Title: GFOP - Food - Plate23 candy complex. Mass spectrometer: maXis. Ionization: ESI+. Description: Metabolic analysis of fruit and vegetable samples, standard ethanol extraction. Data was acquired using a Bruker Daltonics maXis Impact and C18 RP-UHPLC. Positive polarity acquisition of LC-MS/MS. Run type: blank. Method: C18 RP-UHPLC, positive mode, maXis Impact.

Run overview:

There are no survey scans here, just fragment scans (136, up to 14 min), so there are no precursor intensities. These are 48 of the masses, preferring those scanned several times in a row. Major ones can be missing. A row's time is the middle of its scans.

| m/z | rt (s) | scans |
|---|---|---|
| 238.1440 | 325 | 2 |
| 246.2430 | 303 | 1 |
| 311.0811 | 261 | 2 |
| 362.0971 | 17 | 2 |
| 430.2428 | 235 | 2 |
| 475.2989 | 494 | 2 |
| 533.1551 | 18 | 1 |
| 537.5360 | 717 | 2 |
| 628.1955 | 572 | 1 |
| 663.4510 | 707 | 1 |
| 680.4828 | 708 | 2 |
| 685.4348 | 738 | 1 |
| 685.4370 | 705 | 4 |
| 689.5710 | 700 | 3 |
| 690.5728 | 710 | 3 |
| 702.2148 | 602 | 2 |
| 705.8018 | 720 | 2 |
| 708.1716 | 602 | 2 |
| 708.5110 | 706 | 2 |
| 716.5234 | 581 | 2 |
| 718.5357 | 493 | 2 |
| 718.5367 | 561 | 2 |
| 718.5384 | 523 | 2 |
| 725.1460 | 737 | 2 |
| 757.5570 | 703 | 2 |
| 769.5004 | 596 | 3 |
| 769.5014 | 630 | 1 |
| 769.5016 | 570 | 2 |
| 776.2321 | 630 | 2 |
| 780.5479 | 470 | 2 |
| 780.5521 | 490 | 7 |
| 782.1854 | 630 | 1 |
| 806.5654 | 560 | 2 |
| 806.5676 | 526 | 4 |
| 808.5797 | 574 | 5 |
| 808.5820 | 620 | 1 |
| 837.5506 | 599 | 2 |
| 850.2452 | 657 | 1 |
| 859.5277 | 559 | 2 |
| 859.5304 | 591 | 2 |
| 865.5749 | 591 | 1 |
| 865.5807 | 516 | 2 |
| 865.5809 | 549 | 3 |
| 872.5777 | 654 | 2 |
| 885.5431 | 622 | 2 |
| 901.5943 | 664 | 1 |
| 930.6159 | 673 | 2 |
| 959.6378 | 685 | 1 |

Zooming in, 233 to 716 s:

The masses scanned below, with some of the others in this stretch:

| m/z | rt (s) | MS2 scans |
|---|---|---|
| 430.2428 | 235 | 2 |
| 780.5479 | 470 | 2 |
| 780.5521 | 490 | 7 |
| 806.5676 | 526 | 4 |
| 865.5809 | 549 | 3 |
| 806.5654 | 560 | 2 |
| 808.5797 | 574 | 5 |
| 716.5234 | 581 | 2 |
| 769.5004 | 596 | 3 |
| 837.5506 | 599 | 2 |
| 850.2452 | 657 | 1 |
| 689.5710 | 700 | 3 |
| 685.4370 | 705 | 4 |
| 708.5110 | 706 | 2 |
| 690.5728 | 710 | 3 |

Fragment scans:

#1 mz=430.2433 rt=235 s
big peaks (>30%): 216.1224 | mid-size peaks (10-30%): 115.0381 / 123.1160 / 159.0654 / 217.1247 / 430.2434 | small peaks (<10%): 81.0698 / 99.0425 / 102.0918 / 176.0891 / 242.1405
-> [M+H]+ of C21H35NO8, probably COC(=O)CCC(=O)OCCN1C(C)(C)CC(OC(=O)CCC(=O)OC)CC1(C)C. Estimated probability 0.78. Class: Carboxylic acids and derivatives.
Peak formulas, by exact mass:
- m/z 81.0698 C6H9+
- m/z 102.0918 C5H12NO+
- m/z 115.0381 C5H7O3+
- m/z 123.1160 C9H15+
- m/z 159.0654 C7H11O4+
- m/z 216.1224 C10H18NO4+
- m/z 430.2434 precursor
Ranked candidates for C21H35NO8 [M+H]+:
- COC(=O)CCC(=O)OCCN1C(C)(C)CC(OC(=O)CCC(=O)OC)CC1(C)C 78%
- other 22%

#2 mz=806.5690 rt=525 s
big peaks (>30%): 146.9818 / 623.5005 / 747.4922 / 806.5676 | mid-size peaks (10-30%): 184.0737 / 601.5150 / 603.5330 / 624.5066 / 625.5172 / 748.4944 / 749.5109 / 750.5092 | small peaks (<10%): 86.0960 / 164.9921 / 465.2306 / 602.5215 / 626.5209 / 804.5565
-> Best ion formula, uncertain: C44H82NNaO8P+. Estimated probability 0.74. Class: Glycerophospholipids.
Peak formulas, by exact mass:
- m/z 86.0960 C5H12N+
- m/z 146.9818 C2H5NaO4P+
- m/z 164.9921 C2H7NaO5P+
- m/z 626.5209 C35H74NNaO4P+
- m/z 747.4922 C41H73NaO8P+
- m/z 806.5676 precursor

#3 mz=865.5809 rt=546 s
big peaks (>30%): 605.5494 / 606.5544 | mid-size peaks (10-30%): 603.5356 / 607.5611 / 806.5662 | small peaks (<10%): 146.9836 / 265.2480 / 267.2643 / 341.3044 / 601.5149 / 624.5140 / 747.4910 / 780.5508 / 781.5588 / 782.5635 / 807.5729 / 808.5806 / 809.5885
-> Likely formula C45H85O13P ([M+H]+, ion C45H86O13P+). Estimated probability 0.91. Class: Glycerophospholipids. This scan alone may not settle the call.
Peak formulas, by exact mass:
- m/z 146.9836 C4H4O4P+
- m/z 601.5149 C39H69O4+
- m/z 603.5356 C39H71O4+
- m/z 605.5494 C39H73O4+
- m/z 607.5611 C39H75O4+
- m/z 747.4910 C43H72O8P+
- m/z 781.5588 C41H82O11P+
- m/z 807.5729 C43H84O11P+
- m/z 809.5885 C43H86O11P+

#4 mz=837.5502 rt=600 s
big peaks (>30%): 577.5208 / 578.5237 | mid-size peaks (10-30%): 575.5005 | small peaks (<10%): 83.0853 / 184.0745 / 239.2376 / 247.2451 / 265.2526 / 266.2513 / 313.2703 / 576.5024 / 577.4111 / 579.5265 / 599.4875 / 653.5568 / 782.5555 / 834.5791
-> Best ion formula, uncertain: C43H82O13P+. Another ion of the same compound would help confirm this.

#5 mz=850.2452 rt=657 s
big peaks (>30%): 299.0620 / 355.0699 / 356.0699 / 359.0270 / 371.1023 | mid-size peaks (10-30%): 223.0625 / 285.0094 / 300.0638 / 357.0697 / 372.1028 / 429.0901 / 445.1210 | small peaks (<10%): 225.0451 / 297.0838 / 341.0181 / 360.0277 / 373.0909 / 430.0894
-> Reads as siloxane background ion. Estimated probability 0.95.

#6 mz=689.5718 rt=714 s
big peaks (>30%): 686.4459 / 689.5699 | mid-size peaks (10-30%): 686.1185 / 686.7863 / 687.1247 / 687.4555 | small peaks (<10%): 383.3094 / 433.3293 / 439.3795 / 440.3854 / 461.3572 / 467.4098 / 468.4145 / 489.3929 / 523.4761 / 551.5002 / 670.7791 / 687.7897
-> Best ion formula, uncertain: C41H78NaO6+. Much of the strong signal is not assigned to this ion.

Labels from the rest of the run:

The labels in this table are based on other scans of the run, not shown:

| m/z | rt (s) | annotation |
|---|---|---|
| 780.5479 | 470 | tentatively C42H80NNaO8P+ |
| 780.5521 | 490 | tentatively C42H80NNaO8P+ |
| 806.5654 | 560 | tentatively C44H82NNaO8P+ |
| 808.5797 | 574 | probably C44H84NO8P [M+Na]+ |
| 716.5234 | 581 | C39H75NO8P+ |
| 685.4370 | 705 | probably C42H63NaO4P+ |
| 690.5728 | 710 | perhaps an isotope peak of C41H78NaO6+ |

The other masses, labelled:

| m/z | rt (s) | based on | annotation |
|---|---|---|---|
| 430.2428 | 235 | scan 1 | likely COC(=O)CCC(=O)OCCN1C(C)(C)CC(OC(=O)CCC(=O)OC)CC1(C)C, C21H35NO8 [M+H]+, usually a lab contaminant |
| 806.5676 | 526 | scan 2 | tentatively C44H82NNaO8P+ |
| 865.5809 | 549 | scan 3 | probably C45H85O13P [M+H]+ |
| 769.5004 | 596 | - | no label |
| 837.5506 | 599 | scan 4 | tentatively C43H82O13P+ |
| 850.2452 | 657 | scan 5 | probably a siloxane background ion |
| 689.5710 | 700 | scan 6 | tentatively C41H78NaO6+ (the spectrum may be mixed) |
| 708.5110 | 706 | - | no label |